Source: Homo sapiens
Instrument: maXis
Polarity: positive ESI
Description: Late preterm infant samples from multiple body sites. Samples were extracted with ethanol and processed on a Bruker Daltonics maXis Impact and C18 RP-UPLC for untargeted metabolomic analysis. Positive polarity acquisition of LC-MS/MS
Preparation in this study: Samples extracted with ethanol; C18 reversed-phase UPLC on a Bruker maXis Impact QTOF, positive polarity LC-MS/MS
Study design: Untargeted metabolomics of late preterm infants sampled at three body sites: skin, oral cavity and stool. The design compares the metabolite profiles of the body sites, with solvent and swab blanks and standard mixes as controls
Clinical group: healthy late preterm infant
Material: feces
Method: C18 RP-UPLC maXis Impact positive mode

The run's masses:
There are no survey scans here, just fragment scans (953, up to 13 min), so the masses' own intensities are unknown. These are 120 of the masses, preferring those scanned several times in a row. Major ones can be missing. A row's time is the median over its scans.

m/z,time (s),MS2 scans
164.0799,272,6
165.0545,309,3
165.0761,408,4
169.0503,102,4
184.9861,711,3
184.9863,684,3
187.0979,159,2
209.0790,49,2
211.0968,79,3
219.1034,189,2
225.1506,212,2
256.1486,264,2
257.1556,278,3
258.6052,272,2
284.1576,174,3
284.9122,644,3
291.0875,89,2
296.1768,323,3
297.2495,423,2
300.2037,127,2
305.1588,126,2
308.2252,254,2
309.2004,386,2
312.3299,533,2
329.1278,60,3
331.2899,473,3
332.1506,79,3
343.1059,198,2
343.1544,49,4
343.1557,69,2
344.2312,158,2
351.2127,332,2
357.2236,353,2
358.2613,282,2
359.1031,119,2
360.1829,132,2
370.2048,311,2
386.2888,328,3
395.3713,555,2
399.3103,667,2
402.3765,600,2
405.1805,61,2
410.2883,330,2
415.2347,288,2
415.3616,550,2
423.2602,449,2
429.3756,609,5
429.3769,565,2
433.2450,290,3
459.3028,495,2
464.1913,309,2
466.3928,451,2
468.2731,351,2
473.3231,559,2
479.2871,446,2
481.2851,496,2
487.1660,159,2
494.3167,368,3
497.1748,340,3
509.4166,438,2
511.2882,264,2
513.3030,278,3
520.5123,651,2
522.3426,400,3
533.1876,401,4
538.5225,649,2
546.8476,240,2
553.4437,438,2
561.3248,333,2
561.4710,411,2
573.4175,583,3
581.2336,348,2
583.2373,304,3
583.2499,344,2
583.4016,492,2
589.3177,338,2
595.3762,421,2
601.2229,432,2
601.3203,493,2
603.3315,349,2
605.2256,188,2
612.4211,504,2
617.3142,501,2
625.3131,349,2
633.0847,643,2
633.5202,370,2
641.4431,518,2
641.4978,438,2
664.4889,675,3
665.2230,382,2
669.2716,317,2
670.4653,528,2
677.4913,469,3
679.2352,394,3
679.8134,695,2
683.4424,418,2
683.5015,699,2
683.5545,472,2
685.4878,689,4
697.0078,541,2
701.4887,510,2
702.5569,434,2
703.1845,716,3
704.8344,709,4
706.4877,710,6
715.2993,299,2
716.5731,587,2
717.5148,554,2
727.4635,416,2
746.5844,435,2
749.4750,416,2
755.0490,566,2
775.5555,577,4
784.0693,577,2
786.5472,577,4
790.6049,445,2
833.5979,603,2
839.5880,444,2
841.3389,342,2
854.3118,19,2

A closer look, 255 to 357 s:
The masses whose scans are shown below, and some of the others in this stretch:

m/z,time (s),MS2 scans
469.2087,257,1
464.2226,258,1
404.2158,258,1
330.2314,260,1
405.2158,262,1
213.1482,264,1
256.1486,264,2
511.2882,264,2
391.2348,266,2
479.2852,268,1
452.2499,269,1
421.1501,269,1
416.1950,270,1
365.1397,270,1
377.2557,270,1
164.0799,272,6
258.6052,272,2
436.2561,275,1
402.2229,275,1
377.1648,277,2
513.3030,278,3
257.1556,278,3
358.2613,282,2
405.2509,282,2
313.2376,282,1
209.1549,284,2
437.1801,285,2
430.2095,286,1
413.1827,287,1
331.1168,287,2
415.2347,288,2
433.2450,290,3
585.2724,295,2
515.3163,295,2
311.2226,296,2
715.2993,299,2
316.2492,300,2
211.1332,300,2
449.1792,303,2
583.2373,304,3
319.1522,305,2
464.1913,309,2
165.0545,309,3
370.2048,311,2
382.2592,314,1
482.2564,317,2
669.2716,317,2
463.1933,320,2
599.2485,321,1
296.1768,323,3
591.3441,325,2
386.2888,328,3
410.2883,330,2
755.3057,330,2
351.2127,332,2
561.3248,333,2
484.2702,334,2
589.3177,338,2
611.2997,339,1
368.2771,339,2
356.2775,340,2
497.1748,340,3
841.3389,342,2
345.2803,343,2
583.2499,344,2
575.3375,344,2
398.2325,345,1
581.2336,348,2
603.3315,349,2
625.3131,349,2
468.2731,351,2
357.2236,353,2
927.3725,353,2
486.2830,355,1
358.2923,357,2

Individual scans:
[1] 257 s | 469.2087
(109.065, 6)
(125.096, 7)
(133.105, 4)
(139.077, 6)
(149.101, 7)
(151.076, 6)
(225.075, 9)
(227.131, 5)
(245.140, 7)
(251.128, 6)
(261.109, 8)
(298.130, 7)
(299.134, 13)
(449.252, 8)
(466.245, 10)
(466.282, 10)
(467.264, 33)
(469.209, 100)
No confident formula. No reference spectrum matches.

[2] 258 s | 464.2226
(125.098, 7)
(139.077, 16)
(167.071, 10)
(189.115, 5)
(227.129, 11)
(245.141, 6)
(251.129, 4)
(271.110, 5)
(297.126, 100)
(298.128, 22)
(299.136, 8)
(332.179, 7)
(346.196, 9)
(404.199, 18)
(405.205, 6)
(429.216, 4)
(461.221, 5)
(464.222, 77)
C26H30N3O5+; most likely C26H29N3O5 as [M+H]+. No structure assigned. This scan alone may not settle the call.
Peak formulas, by exact mass: 125.098 C8H13O+; 139.077 C8H11O2+; 167.071 C9H11O3+; 189.115 C9H17O4+; 227.129 C12H19O4+; 245.141 C12H21O5+; 251.129 C14H19O4+; 271.110 C15H15N2O3+; 332.179 C21H22N3O+; 346.196 C22H24N3O+; 404.199 C24H26N3O3+; 464.222 C26H30N3O5+ (precursor)

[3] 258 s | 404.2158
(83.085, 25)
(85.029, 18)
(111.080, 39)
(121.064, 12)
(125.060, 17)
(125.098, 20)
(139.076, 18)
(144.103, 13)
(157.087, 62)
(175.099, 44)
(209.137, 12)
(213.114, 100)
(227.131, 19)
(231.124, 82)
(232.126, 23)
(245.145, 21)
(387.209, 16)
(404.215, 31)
By mass alone: 125.098 C8H13O+, 83.085 C6H11+. No confident formula. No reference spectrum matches.

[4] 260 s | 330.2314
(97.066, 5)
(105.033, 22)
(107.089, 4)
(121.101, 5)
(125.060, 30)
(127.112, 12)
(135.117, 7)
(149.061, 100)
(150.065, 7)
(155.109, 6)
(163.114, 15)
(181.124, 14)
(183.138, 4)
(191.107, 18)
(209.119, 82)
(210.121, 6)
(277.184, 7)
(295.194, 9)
C17H32NO5+; most likely C17H28O5 as [M+NH4]+. No structure assigned. This scan alone may not settle the call.
Peak formulas, by exact mass: 97.066 C6H9O+; 105.033 C7H5O+; 121.101 C9H13+; 125.060 C7H9O2+; 127.112 C8H15O+; 135.117 C10H15+; 149.061 C9H9O2+; 155.109 C9H15O2+; 163.114 C11H15O+; 181.124 C11H17O2+; 183.138 C11H19O2+; 277.184 C17H25O3+; 295.194 C17H27O4+

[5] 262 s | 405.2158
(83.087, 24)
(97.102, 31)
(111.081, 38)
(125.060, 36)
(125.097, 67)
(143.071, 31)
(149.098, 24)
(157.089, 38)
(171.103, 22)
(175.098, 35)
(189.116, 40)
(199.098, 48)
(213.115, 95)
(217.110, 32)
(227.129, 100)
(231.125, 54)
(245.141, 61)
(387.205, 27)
Best ion formula, uncertain: C19H33O9+.
Peak formulas, by exact mass: 83.087 C6H11+; 97.102 C7H13+; 111.081 C7H11O+; 125.060 C7H9O2+; 125.097 C8H13O+; 143.071 C7H11O3+; 149.098 C10H13O+; 171.103 C9H15O3+; 175.098 C8H15O4+; 199.098 C10H15O4+; 213.115 C11H17O4+; 217.110 C10H17O5+; 227.129 C12H19O4+; 231.125 C11H19O5+; 245.141 C12H21O5+; 387.205 C19H31O8+

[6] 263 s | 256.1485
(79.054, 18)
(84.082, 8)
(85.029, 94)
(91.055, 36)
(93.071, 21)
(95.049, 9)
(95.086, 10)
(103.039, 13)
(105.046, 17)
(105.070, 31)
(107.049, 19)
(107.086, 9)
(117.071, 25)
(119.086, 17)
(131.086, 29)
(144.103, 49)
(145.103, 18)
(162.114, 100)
By mass alone: 93.071 C7H9+, 84.082 C5H10N+. No confident formula. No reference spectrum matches.

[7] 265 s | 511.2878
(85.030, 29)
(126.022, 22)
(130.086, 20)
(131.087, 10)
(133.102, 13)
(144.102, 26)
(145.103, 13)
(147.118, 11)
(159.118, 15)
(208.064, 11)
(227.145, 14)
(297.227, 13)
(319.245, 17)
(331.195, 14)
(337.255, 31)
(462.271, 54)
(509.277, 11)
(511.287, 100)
By mass alone: 133.102 C10H13+, 131.087 C10H11+, 85.030 C4H5O2+. Formula candidates: C26H43N2O6S+ 0.13. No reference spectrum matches.

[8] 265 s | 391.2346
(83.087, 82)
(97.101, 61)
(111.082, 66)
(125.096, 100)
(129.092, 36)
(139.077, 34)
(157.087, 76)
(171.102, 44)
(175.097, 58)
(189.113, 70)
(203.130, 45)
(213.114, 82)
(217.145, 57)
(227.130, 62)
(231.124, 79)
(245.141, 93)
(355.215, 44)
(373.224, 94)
Losses from the precursor: H2O to 373.224, 2 H2O to 355.215. By mass alone: 97.101 C7H13+, 83.087 C6H11+. No confident formula. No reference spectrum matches.

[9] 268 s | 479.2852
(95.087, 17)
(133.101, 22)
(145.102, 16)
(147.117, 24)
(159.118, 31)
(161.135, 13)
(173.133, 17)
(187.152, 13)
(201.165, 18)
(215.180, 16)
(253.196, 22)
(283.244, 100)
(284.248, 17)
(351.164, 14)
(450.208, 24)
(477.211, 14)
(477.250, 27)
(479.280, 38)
By mass alone: 159.118 C12H15+, 95.087 C7H11+. No confident formula. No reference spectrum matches.

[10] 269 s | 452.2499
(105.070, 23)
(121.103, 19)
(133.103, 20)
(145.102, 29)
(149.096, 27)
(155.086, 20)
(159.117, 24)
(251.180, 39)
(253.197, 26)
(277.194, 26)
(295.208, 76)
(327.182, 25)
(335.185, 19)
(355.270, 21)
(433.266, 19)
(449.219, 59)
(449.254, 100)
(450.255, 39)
Best ion formula, uncertain: C24H38NO5S+. This scan alone may not settle the call.
Peak formulas, by exact mass: 105.070 C8H9+; 121.103 C9H13+; 133.103 C10H13+; 145.102 C11H13+; 149.096 C10H13O+; 155.086 C12H11+; 159.117 C12H15+; 251.180 C19H23+; 253.197 C19H25+; 277.194 C21H25+; 327.182 C21H27OS+

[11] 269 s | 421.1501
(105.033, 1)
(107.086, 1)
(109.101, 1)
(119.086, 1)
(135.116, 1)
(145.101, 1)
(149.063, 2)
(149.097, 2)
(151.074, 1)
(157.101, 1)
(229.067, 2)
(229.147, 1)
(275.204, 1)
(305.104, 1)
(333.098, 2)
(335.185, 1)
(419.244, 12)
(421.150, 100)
Best ion formula, uncertain: C19H26NaO9+. This scan alone may not settle the call.

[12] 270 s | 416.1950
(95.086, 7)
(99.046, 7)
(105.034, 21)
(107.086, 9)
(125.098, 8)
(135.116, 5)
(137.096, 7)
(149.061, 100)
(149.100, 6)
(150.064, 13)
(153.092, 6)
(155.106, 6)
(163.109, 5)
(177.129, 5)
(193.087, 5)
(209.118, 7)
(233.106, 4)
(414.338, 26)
C19H30NO9+; most likely C19H26O9 as [M+NH4]+. No structure assigned. Likely class: Benzene and substituted derivatives. This scan alone may not settle the call.
Peak formulas, by exact mass: 95.086 C7H11+; 99.046 C5H7O2+; 105.034 C7H5O+; 107.086 C8H11+; 125.098 C8H13O+; 135.116 C10H15+; 137.096 C9H13O+; 149.061 C9H9O2+; 153.092 C9H13O2+; 177.129 C12H17O+; 193.087 C11H13O3+; 209.118 C12H17O3+
Structure candidates for C19H26O9 [M+NH4]+, most likely first: O=C(O)CCC(=O)OCCOCCOCCOCCOC(=O)c1ccccc1 (in silico) (19%); other (81%)

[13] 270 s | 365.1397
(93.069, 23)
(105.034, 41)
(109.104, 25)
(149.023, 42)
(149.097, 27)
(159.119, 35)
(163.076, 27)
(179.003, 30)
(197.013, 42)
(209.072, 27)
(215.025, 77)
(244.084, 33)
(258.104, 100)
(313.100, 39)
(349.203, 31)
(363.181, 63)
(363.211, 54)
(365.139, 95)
Composition C20H22NaO5+; not identified further. Another ion of the same compound would help confirm this.

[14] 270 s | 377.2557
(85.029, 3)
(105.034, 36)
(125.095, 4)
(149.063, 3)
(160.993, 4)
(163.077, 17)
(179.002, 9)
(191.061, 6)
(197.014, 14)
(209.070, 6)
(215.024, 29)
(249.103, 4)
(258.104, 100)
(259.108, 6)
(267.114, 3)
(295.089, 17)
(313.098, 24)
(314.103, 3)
Best ion formula, uncertain: C19H37O7+. This scan alone may not settle the call. Some main peaks are unassigned, so the spectrum may be mixed.

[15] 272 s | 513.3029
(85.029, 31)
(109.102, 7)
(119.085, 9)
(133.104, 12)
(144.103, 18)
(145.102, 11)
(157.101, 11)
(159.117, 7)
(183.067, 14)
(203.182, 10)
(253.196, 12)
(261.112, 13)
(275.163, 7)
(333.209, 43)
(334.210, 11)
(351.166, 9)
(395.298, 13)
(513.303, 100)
By mass alone: 109.102 C8H13+, 85.029 C4H5O2+. Formula candidates: C26H45N2O6S+ 0.19. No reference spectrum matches.

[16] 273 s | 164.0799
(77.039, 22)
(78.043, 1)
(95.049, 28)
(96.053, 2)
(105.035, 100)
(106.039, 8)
Composition C10H11O2+; not identified further. The selected precursor is its M+1 isotope peak.

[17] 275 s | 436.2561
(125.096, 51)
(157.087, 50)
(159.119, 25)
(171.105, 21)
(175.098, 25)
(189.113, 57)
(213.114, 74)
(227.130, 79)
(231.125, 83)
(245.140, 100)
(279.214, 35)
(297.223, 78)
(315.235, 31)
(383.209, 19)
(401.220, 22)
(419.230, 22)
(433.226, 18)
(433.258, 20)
Composition C20H38NO9+; not identified further. This scan alone may not settle the call.
Peak formulas, by exact mass: 125.096 C8H13O+; 157.087 C8H13O3+; 159.119 C12H15+; 175.098 C8H15O4+; 189.113 C9H17O4+; 213.114 C11H17O4+; 227.130 C12H19O4+; 231.125 C11H19O5+; 245.140 C12H21O5+; 383.209 C20H31O7+; 401.220 C20H33O8+; 419.230 C20H35O9+

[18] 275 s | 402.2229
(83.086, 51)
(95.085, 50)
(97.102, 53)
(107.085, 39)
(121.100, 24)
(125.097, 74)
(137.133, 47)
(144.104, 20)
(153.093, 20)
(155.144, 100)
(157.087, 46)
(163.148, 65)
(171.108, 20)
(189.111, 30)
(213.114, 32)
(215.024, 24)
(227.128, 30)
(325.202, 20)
By mass alone: 144.104 C7H14NO2+, 97.102 C7H13+, 83.086 C6H11+. No confident formula. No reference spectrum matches.

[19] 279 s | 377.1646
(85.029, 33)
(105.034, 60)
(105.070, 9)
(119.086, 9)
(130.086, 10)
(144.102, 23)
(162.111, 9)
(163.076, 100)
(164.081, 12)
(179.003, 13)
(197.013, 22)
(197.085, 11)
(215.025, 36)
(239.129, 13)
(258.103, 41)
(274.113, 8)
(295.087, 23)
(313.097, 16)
Formula candidates: C21H21N4O3+ 0.10. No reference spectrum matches.

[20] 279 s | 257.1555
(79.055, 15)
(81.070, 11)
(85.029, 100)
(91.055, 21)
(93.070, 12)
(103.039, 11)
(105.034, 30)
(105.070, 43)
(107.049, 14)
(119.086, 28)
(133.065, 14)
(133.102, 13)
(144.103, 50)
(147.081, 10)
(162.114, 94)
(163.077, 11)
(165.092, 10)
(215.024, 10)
Composition C17H21O2+; not identified further. This scan alone may not settle the call.
Peak formulas, by exact mass: 79.055 C6H7+; 81.070 C6H9+; 85.029 C4H5O2+; 91.055 C7H7+; 93.070 C7H9+; 105.034 C7H5O+; 105.070 C8H9+; 107.049 C7H7O+; 119.086 C9H11+; 133.065 C9H9O+; 133.102 C10H13+; 147.081 C10H11O+; 163.077 C10H11O2+; 165.092 C10H13O2+

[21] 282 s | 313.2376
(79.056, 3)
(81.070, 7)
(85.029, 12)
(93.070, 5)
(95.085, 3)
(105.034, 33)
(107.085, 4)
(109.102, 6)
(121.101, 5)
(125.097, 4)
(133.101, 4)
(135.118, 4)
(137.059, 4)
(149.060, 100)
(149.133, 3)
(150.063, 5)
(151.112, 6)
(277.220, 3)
C18H33O4+; most likely C18H32O4 as [M+H]+. No structure assigned. This scan alone may not settle the call.
Peak formulas, by exact mass: 81.070 C6H9+; 85.029 C4H5O2+; 93.070 C7H9+; 105.034 C7H5O+; 107.085 C8H11+; 109.102 C8H13+; 121.101 C9H13+; 133.101 C10H13+; 137.059 C8H9O2+; 149.060 C9H9O2+; 151.112 C10H15O+

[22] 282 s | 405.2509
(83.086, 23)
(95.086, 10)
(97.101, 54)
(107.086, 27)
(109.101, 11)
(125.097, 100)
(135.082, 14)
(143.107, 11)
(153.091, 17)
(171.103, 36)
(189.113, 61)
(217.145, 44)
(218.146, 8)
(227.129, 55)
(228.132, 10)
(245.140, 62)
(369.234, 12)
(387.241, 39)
Best ion formula, uncertain: C20H37O8+.
Peak formulas, by exact mass: 83.086 C6H11+; 95.086 C7H11+; 97.101 C7H13+; 107.086 C8H11+; 109.101 C8H13+; 125.097 C8H13O+; 135.082 C9H11O+; 143.107 C8H15O2+; 153.091 C9H13O2+; 171.103 C9H15O3+; 189.113 C9H17O4+; 217.145 C11H21O4+; 227.129 C12H19O4+; 245.140 C12H21O5+; 387.241 C20H35O7+

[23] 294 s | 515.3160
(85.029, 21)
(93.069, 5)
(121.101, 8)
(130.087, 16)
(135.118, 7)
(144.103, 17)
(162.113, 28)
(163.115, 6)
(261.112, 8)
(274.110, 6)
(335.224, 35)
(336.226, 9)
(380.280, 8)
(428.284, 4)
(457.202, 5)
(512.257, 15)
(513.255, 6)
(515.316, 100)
No confident formula. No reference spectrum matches.

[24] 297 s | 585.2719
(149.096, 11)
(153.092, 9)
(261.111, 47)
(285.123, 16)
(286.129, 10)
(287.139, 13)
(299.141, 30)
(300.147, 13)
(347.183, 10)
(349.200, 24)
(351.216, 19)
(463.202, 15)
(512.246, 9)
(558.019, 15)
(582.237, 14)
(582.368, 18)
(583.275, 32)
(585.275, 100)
Best ion formula, uncertain: C33H37N4O6+. Likely class: Tetrapyrroles and derivatives. This scan alone may not settle the call.
Peak formulas, by exact mass: 149.096 C10H13O+; 153.092 C9H13O2+; 286.129 C13H20NO6+; 299.141 C17H19N2O3+; 300.147 C14H22NO6+; 347.183 C27H23+; 512.246 C32H34NO5+; 585.275 C33H37N4O6+ (precursor)

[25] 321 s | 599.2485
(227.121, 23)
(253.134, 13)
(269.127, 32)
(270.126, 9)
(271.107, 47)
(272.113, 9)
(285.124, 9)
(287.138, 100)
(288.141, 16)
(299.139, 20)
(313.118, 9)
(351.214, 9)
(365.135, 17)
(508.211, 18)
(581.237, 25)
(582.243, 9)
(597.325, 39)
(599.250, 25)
Best ion formula, uncertain: C33H35N4O7+. This scan alone may not settle the call.
Peak formulas, by exact mass: 227.121 C14H15N2O+; 253.134 C16H17N2O+; 269.127 C11H17N4O4+; 365.135 C17H21N2O7+; 581.237 C33H33N4O6+; 599.250 C33H35N4O7+ (precursor)
Structure candidates for C33H34N4O7 [M+H]+, most likely first: C=CC1=C(C)C(=Cc2[nH]c(C(=O)c3[nH]c(C=C4NC(=O)C(C)=C4C=C)c(C)c3CCC(=O)O)c(CCC(=O)O)c2C)NC1=O (25%); other (75%)

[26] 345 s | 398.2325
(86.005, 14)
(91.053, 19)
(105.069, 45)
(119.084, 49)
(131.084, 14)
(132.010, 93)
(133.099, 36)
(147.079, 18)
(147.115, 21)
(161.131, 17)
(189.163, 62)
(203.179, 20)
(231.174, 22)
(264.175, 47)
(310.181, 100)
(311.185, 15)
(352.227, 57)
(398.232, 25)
Losses from the precursor: CH2O2 to 352.227. Formula candidates: C19H32N3O6+ 0.46. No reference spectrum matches.

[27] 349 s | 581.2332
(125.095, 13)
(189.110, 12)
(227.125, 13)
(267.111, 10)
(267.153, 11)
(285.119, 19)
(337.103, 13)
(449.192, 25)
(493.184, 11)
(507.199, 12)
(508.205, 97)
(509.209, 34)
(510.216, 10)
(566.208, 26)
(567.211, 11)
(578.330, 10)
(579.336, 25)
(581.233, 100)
Losses from the precursor: C5H8O4 to 449.192. Formula candidates: C26H37N4O9S+ 0.11; C28H39Cl2N4O5+ 0.10. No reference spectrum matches.

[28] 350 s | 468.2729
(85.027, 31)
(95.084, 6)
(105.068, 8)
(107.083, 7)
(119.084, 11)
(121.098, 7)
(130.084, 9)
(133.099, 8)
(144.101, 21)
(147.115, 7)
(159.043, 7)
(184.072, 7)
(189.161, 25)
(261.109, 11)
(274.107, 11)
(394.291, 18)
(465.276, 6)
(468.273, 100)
Best ion formula, uncertain: C21H43NO8P+. This scan alone may not settle the call.

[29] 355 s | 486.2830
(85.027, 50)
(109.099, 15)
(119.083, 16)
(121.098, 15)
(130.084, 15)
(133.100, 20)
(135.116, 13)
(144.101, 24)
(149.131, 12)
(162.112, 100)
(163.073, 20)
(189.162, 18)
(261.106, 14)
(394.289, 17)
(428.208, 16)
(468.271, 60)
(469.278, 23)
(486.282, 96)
Losses from the precursor: H2O to 468.271. Formula candidates: C23H40N3O8+ 0.58. The first would be C23H39N3O8 as [M+H]+. Assuming C23H40N3O8+: peaks explained: 468.271 C23H38N3O7+, 428.208 C19H30N3O8+, 261.106 C17H13N2O+, 189.162 C9H21N2O2+, 163.073 C5H11N2O4+, 162.112 C7H16NO3+, 149.131 C6H17N2O2+, 144.101 C7H14NO2+, 135.116 C10H15+, 133.100 C10H13+, 121.098 C4H13N2O2+, 119.083 C4H11N2O2+. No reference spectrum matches.

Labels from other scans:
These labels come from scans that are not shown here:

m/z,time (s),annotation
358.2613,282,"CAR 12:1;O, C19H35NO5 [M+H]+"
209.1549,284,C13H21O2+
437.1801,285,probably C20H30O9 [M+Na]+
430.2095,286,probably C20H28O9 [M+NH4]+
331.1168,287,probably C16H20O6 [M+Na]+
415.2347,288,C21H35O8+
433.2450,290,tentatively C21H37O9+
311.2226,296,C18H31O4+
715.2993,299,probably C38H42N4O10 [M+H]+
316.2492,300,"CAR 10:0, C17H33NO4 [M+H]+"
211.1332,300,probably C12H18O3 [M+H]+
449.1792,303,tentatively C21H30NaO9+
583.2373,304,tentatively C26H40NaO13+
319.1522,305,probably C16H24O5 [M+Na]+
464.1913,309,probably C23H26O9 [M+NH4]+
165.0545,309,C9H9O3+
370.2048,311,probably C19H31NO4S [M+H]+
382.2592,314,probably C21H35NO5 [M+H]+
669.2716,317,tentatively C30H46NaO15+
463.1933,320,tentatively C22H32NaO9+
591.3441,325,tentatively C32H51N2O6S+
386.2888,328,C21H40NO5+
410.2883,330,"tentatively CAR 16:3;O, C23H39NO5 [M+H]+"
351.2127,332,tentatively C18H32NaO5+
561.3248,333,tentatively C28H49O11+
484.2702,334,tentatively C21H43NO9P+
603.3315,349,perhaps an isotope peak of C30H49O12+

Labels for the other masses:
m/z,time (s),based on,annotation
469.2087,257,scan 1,unlabelled
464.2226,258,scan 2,probably C26H29N3O5 [M+H]+
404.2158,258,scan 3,unlabelled
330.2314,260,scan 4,probably C17H28O5 [M+NH4]+
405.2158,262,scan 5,tentatively C19H33O9+
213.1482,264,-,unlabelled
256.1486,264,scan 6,unlabelled
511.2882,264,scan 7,unlabelled
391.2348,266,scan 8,unlabelled
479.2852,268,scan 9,unlabelled
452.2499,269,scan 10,tentatively C24H38NO5S+
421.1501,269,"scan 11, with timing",probably [M+Na]+ of the molecule that gives 416.1950 (C19H26O9)
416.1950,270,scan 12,probably C19H26O9 [M+NH4]+
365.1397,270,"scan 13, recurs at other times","probably C20H22NaO5+ (perhaps background, or a peak's tail)"
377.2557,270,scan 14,tentatively C19H37O7+ (the spectrum may be mixed)
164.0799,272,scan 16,perhaps an isotope peak of C10H11O2+
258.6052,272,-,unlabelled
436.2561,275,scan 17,probably C20H38NO9+
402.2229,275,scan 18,unlabelled
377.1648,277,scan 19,unlabelled
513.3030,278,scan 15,unlabelled
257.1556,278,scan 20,probably C17H21O2+
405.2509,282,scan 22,tentatively C20H37O8+
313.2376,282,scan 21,probably C18H32O4 [M+H]+
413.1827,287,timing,probably [M+H]+ of the molecule that gives 430.2095 (C20H28O9)
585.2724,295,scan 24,tentatively C33H37N4O6+
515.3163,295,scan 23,unlabelled
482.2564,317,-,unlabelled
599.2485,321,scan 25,tentatively C33H35N4O7+
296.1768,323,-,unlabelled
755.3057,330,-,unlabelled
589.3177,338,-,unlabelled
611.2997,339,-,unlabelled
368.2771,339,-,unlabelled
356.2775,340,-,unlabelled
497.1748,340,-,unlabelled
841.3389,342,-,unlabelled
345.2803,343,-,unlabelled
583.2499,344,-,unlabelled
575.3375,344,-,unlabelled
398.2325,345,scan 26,unlabelled
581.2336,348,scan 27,unlabelled
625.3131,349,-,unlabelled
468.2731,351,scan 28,tentatively C21H43NO8P+
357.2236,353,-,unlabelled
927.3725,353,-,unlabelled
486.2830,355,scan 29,unlabelled
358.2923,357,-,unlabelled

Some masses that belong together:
- At 270 s, 2 masses probably come from one molecule, C19H26O9: 416.1950 [M+NH4]+ and 421.1501 [M+Na]+.
- At 286 s, 2 masses probably come from one molecule, C20H28O9: 430.2095 [M+NH4]+ and 413.1827 [M+H]+.